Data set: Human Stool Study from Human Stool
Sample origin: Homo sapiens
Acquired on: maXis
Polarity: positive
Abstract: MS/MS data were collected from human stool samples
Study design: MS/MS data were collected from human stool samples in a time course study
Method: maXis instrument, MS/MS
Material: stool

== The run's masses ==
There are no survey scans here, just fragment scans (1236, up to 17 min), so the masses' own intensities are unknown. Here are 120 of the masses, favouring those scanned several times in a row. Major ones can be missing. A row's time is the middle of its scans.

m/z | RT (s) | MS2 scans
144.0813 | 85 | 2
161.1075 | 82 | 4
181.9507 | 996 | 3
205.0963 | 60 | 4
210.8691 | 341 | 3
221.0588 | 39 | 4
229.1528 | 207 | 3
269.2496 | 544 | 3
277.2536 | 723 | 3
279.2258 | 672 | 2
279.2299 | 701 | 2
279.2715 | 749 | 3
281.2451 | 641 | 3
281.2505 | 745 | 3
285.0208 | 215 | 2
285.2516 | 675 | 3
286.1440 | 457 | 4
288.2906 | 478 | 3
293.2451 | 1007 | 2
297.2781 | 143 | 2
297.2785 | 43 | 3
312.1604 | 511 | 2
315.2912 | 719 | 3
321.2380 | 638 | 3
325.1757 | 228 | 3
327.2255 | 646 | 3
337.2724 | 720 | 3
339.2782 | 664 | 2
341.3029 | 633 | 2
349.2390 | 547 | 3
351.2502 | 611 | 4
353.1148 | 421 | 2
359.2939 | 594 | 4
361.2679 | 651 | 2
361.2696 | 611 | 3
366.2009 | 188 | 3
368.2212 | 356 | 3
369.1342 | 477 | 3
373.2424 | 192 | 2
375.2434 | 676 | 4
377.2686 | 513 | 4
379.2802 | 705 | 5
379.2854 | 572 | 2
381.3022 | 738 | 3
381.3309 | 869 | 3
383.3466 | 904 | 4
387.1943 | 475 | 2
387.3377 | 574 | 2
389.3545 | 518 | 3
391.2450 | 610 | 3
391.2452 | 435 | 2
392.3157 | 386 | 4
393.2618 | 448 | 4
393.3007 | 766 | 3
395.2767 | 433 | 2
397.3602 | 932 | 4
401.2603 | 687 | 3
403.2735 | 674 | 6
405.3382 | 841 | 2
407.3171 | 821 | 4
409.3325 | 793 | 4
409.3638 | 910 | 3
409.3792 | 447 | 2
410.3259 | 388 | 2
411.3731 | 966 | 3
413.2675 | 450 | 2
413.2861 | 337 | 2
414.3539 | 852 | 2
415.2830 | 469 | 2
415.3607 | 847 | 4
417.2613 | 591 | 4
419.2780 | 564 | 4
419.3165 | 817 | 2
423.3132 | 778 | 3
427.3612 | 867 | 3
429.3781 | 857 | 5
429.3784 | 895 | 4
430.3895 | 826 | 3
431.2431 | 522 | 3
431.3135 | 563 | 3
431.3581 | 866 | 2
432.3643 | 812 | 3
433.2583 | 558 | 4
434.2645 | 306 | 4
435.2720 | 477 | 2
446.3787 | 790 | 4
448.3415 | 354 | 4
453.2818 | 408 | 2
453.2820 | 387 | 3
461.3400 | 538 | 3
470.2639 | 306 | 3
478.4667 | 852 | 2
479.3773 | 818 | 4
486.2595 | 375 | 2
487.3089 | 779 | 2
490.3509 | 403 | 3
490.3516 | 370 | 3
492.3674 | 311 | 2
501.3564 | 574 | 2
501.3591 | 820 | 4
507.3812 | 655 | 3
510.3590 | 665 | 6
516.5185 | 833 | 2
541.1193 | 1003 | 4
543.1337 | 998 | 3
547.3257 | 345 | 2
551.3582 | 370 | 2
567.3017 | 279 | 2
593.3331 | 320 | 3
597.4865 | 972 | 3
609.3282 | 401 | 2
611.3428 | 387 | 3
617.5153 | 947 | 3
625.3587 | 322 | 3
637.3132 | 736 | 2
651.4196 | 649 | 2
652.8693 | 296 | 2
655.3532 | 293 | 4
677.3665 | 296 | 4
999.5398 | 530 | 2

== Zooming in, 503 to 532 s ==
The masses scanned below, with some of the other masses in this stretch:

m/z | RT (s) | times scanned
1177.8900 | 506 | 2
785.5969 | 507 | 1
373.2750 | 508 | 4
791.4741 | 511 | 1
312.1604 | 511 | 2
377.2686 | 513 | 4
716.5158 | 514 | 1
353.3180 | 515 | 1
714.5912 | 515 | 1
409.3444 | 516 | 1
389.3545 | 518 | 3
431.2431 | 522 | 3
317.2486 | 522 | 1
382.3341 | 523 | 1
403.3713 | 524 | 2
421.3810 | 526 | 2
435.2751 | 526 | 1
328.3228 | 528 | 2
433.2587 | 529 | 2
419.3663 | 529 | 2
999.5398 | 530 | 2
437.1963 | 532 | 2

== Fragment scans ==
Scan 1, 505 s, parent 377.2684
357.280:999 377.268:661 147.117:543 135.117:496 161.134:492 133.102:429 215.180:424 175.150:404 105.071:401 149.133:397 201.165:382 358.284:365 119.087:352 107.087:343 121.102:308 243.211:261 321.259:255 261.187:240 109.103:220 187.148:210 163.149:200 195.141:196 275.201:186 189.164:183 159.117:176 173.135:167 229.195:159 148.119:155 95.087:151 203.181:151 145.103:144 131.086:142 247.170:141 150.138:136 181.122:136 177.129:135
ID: Best ion formula, uncertain: C23H37O4+. (p = 0.79).
Peak assignments:
  377.268 C23H37O4+ (precursor)
  275.201 C18H27O2+
  261.187 C17H25O2+
  247.170 C16H23O2+
  243.211 C18H27+
  229.195 C17H25+
  215.180 C16H23+
  203.181 C15H23+
  201.165 C15H21+
  195.141 C12H19O2+
  189.164 C14H21+
  187.148 C14H19+
  181.122 C11H17O2+
  177.129 C12H17O+
  175.150 C13H19+
  173.135 C13H17+
  163.149 C12H19+
  161.134 C12H17+
  159.117 C12H15+
  149.133 C11H17+
  147.117 C11H15+
  145.103 C11H13+
  135.117 C10H15+
  133.102 C10H13+
  131.086 C10H11+
  121.102 C9H13+
  119.087 C9H11+
  109.103 C8H13+
  107.087 C8H11+
  105.071 C8H9+
  95.087 C7H11+

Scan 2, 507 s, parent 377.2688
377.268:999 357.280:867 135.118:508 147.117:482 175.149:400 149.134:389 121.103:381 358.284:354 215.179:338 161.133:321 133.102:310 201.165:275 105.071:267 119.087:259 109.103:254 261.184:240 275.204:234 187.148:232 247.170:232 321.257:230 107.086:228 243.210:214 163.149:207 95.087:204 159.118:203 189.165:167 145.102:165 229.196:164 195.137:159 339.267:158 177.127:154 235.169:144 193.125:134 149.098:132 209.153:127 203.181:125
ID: Best ion formula, uncertain: C23H37O4+. (p = 0.79).
Peak assignments:
  377.268 C23H37O4+ (precursor)
  275.204 C18H27O2+
  261.184 C17H25O2+
  247.170 C16H23O2+
  243.210 C18H27+
  235.169 C15H23O2+
  229.196 C17H25+
  215.179 C16H23+
  209.153 C13H21O2+
  203.181 C15H23+
  201.165 C15H21+
  195.137 C12H19O2+
  189.165 C14H21+
  187.148 C14H19+
  177.127 C12H17O+
  175.149 C13H19+
  163.149 C12H19+
  161.133 C12H17+
  159.118 C12H15+
  149.134 C11H17+
  149.098 C10H13O+
  147.117 C11H15+
  145.102 C11H13+
  135.118 C10H15+
  133.102 C10H13+
  121.103 C9H13+
  119.087 C9H11+
  109.103 C8H13+
  107.086 C8H11+
  105.071 C8H9+
  95.087 C7H11+

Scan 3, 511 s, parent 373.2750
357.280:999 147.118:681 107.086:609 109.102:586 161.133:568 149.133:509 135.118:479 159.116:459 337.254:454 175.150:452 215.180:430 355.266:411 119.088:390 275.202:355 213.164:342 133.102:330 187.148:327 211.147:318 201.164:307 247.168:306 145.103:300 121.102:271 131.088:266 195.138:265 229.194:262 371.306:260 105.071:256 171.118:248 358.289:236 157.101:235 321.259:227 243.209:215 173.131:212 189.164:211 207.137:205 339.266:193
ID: Composition C24H37O3+; not identified further. Possibly formed in the source. (p = 0.99).
Peak assignments:
  355.266 C24H35O2+ (H2O lost)
  337.254 C24H33O+ (2 H2O lost)
  275.202 C18H27O2+ (C6H10O lost)
  247.168 C16H23O2+
  243.209 C18H27+
  229.194 C17H25+
  215.180 C16H23+
  213.164 C16H21+
  211.147 C16H19+
  207.137 C13H19O2+
  201.164 C15H21+
  195.138 C12H19O2+
  189.164 C14H21+
  187.148 C14H19+
  175.150 C13H19+
  173.131 C13H17+
  171.118 C13H15+
  161.133 C12H17+
  159.116 C12H15+
  157.101 C12H13+
  149.133 C11H17+
  147.118 C11H15+
  145.103 C11H13+
  135.118 C10H15+
  133.102 C10H13+
  121.102 C9H13+
  119.088 C9H11+
  109.102 C8H13+
  107.086 C8H11+
  105.071 C8H9+

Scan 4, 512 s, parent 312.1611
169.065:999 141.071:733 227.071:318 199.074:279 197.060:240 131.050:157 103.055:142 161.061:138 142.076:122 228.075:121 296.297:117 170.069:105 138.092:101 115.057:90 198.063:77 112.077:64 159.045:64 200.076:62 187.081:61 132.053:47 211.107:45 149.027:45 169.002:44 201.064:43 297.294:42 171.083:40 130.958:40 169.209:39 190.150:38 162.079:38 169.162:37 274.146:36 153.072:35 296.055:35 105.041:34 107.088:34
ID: [M+H]+ of C19H21NO3; best candidate, uncertain: Piperettine, O=C(C=CC=CC=Cc1ccc2c(c1)OCO2)N1CCCCC1. (p = 0.69).
Chance of each structure for C19H21NO3 [M+H]+:
  Piperettine, O=C(C=CC=CC=Cc1ccc2c(c1)OCO2)N1CCCCC1 0.69
  not listed 0.31
Peak assignments:
  227.071 C14H11O3+ (C5H11N lost)
  199.074 C13H11O2+
  197.060 C13H9O2+
  169.065 C12H9O+
  161.061 C10H9O2+
  159.045 C10H7O2+
  141.071 C11H9+
  138.092 C8H12NO+
  131.050 C9H7O+
  112.077 C6H10NO+
  103.055 C8H7+

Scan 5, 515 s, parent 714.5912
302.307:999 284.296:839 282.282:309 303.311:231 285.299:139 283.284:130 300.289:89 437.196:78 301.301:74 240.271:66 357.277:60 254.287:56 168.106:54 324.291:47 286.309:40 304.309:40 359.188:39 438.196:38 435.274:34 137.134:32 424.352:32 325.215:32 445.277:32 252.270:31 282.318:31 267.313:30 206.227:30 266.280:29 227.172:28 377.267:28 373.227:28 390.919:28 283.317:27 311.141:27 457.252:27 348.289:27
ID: Best ion formula, uncertain: C41H80NO8+. (p = 0.74).
Peak assignments:
  357.277 C24H37O2+
  324.291 C20H38NO2+
  302.307 C18H40NO2+
  300.289 C18H38NO2+
  284.296 C18H38NO+
  282.282 C18H36NO+
  254.287 C17H36N+
  240.271 C16H34N+

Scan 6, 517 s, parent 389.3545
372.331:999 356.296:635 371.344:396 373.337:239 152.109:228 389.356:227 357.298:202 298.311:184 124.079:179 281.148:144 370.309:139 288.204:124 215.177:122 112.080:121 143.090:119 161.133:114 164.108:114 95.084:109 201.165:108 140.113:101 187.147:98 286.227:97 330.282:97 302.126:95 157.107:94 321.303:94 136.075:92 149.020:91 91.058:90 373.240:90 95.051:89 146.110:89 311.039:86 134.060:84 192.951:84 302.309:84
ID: Best ion formula, uncertain: C25H45N2O+. (p = 0.61).
Peak assignments:
  389.356 C25H45N2O+ (precursor)
  372.331 C25H42NO+ (NH3 lost)
  371.344 C25H43N2+ (H2O lost)
  330.282 C22H36NO+ (C3H9N lost)
  298.311 C19H40NO+ (C6H5N lost)
  201.165 C15H21+
  164.108 C10H14NO+
  161.133 C12H17+
  152.109 C9H14NO+
  136.075 C8H10NO+
  134.060 C8H8NO+
  95.084 C7H11+

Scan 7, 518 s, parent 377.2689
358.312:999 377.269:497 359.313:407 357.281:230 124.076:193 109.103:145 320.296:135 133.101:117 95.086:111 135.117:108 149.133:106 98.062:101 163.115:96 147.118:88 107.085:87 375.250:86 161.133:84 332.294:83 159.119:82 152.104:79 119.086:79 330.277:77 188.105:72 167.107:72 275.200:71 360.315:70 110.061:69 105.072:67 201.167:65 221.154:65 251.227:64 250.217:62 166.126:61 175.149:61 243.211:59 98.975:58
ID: Best ion formula, uncertain: C23H37O4+. This scan alone may not settle the call. Some main peaks are unassigned, so the spectrum may be mixed.

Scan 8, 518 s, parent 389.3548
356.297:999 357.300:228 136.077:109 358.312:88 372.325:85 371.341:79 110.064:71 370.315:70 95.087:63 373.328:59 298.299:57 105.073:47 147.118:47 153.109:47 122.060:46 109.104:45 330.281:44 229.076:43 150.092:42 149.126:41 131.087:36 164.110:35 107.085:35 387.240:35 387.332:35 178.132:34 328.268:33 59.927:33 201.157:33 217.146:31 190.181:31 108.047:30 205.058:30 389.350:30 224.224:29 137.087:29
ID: Tentative formulas, best first: C25H45N2O+, score 0.78. If right, neutral C25H44N2O, [M+H]+. If C25H45N2O+: fragments: 372.325 C25H42NO+, 371.341 C25H43N2+, 358.312 C24H40NO+, 330.281 C22H36NO+, 150.092 C9H12NO+, 147.118 C11H15+, 136.077 C8H10NO+, 122.060 C7H8NO+, 95.087 C7H11+. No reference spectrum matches.

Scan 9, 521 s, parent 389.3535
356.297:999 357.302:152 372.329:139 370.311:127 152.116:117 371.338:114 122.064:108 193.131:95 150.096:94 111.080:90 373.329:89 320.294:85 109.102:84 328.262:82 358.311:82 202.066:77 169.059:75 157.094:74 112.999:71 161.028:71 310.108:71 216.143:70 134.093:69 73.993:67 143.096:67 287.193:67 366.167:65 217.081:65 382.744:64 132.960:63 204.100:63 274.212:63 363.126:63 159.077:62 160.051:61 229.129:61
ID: Mass differences fit NH3 to 372.329. Tentative formulas, best first: C25H45N2O+, score 0.58. If right, neutral C25H44N2O, [M+H]+. If C25H45N2O+: fragment formulas: 372.329 C25H42NO+, 358.311 C24H40NO+, 320.294 C21H38NO+, 111.080 C7H11O+, 109.102 C8H13+. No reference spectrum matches.

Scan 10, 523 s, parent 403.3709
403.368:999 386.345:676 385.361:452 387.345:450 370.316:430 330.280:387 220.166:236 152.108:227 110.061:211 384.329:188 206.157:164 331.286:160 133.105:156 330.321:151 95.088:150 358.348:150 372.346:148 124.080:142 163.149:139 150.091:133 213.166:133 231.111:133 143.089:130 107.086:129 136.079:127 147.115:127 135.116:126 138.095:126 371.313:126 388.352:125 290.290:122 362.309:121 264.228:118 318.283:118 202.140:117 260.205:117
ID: Best ion formula, uncertain: C26H47N2O+.

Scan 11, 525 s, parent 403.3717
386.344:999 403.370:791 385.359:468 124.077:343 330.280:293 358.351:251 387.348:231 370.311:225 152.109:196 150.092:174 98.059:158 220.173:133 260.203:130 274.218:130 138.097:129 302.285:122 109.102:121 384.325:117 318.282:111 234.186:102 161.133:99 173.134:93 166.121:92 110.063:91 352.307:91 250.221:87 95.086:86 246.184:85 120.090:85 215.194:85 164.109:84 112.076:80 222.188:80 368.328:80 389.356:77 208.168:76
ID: Best ion formula, uncertain: C26H47N2O+. (p = 0.66).
Chance of each structure for C26H46N2O [M+H]+:
  Cyclovirobuxine D, CNC(C)C1C(O)CC2(C)C3CCC4C(C)(C)C(NC)CCC45CC35CCC12C 0.25
  N-(2-aminoethyl)-18-phenyloctadecanamide, NCCNC(=O)CCCCCCCCCCCCCCCCCc1ccccc1 0.07
  not listed 0.68
Peak assignments:
  403.370 C26H47N2O+ (precursor)
  389.356 C25H45N2O+ (CH2 lost)
  386.344 C26H44NO+ (NH3 lost)
  385.359 C26H45N2+ (H2O lost)
  358.351 C25H44N+ (CH3NO lost)
  330.280 C22H36NO+ (C4H11N lost)
  318.282 C21H36NO+ (C5H11N lost)
  302.285 C21H36N+
  274.218 C18H28NO+
  260.203 C17H26NO+
  246.184 C16H24NO+
  234.186 C15H24NO+
  222.188 C14H24NO+
  220.173 C14H22NO+
  208.168 C13H22NO+
  173.134 C13H17+
  164.109 C10H14NO+
  161.133 C12H17+
  152.109 C9H14NO+
  150.092 C9H12NO+
  124.077 C7H10NO+
  112.076 C6H10NO+
  109.102 C8H13+
  98.059 C5H8NO+
  95.086 C7H11+

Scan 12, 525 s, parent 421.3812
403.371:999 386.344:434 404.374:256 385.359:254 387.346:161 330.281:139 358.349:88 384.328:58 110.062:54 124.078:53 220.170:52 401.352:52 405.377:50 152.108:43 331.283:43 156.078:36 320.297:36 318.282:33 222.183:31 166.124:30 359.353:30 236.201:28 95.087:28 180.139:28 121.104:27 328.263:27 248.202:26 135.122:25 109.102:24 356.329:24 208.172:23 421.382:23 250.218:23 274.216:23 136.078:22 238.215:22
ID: Best ion formula, uncertain: C26H49N2O2+. (p = 0.70).
Peak assignments:
  421.382 C26H49N2O2+ (precursor)
  403.371 C26H47N2O+ (H2O lost)
  386.344 C26H44NO+ (H2O + NH3 lost)
  385.359 C26H45N2+ (2 H2O lost)
  358.349 C25H44N+ (CH5NO2 lost)
  220.170 C14H22NO+
  152.108 C9H14NO+
  110.062 C6H8NO+

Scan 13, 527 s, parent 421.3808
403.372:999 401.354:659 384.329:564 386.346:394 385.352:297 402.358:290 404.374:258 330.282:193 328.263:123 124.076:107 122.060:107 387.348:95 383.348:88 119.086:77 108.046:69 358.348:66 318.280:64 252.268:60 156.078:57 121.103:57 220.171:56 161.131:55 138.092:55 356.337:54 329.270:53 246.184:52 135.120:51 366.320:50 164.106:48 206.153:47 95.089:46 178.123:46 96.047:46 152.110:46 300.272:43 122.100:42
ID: Best ion formula, uncertain: C26H49N2O2+.

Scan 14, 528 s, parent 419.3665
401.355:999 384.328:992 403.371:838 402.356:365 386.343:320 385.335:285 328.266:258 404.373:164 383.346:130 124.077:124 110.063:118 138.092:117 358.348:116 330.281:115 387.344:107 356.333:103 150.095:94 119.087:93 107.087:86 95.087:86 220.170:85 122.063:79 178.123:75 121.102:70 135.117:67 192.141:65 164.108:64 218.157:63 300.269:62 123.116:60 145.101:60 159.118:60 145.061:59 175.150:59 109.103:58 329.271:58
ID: Mass differences fit H2O to 401.355, H2O + NH3 to 384.328, 2 H2O to 383.346. By mass alone: 121.102 C9H13+, 109.103 C8H13+, 107.087 C8H11+, 95.087 C7H11+. Tentative formulas, best first: C26H47N2O2+, score 0.36. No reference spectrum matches.

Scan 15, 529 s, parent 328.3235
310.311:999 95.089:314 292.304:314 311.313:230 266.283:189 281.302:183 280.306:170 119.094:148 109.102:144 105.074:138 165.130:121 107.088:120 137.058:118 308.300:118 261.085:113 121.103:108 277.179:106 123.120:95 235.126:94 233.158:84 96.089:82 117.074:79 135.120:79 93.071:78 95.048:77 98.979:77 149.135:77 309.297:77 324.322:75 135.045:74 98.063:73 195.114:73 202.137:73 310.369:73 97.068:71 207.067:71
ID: Best ion formula, uncertain: C20H42NO2+. (p = 0.76).
Peak assignments:
  310.311 C20H40NO+ (H2O lost)
  292.304 C20H38N+ (2 H2O lost)
  266.283 C18H36N+ (C2H6O2 lost)
  165.130 C11H17O+
  149.135 C11H17+
  121.103 C9H13+
  109.102 C8H13+
  95.048 C6H7O+
  93.071 C7H9+

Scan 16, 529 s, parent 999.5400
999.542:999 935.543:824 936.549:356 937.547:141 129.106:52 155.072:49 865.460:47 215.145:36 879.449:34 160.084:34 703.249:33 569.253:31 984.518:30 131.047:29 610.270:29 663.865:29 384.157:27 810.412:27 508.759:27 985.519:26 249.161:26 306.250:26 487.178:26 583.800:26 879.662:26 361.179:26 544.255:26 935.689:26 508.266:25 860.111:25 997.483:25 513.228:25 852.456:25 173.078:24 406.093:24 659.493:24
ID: Best ion formula, uncertain: C51H76N8NaO9S+.

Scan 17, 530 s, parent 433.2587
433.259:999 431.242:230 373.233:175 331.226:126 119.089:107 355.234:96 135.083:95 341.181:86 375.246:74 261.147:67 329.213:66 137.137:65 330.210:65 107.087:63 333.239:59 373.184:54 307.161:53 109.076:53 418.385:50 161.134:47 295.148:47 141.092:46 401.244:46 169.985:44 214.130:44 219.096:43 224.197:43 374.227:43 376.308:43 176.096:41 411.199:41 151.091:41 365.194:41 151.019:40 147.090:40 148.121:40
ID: Mass differences fit C5H8 to 365.194. By mass alone: 107.087 C8H11+. Formula: undetermined. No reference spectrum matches.

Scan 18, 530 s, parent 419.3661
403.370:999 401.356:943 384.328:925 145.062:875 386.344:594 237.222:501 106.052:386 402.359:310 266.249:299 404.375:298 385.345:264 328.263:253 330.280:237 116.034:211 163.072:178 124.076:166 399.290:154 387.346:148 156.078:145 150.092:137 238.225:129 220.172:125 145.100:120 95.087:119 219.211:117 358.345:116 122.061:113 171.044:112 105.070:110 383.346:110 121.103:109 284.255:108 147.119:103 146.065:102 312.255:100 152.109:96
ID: Mass differences fit H2O to 401.356, H2O + NH3 to 384.328, 2 H2O to 383.346. By mass alone: 121.103 C9H13+, 116.034 C4H6NO3+, 95.087 C7H11+. Tentative formulas, best first: C26H47N2O2+, score 0.36. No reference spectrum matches.

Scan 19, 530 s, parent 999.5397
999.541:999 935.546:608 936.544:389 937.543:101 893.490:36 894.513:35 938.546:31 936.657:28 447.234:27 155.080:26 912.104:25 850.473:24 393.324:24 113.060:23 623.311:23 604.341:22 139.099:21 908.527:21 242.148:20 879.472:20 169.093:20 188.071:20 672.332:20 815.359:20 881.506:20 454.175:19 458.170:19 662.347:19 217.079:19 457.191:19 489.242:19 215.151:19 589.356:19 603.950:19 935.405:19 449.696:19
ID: [M+Na]+ of C51H76N8O9S; a weak lead is Cyclolinopeptide E, CCC(C)C1NC(=O)C(Cc2ccccc2)NC(=O)C(C(C)CC)NC(=O)C2CCCN2C(=O)C(Cc2ccccc2)NC(=O)C(C(C)C)NC(=O)C(C(C)CC)NC(=O)C(CC[S+](C)[O-])NC1=O or something close to it. (p = 0.51)

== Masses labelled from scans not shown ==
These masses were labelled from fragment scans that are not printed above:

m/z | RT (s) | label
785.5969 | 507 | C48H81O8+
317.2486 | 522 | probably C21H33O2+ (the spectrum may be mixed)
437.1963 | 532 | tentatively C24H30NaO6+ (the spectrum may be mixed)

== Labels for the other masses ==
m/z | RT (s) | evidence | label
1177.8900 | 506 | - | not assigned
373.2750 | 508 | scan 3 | C24H37O3+
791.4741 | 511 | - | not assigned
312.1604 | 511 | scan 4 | tentatively Piperettine, C19H21NO3 [M+H]+
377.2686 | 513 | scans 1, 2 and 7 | tentatively C23H37O4+
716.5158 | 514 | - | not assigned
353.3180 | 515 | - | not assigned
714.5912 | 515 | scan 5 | tentatively C41H80NO8+
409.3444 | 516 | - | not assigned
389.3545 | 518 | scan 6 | tentatively C25H45N2O+
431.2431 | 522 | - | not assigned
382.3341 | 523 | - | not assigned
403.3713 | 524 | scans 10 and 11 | tentatively C26H47N2O+
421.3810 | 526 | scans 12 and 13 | tentatively C26H49N2O2+
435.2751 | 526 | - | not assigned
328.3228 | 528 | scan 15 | tentatively C20H42NO2+
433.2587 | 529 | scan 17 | not assigned
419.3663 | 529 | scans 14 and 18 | not assigned
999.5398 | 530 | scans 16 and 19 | tentatively Cyclolinopeptide E or an isomer, C51H76N8O9S [M+Na]+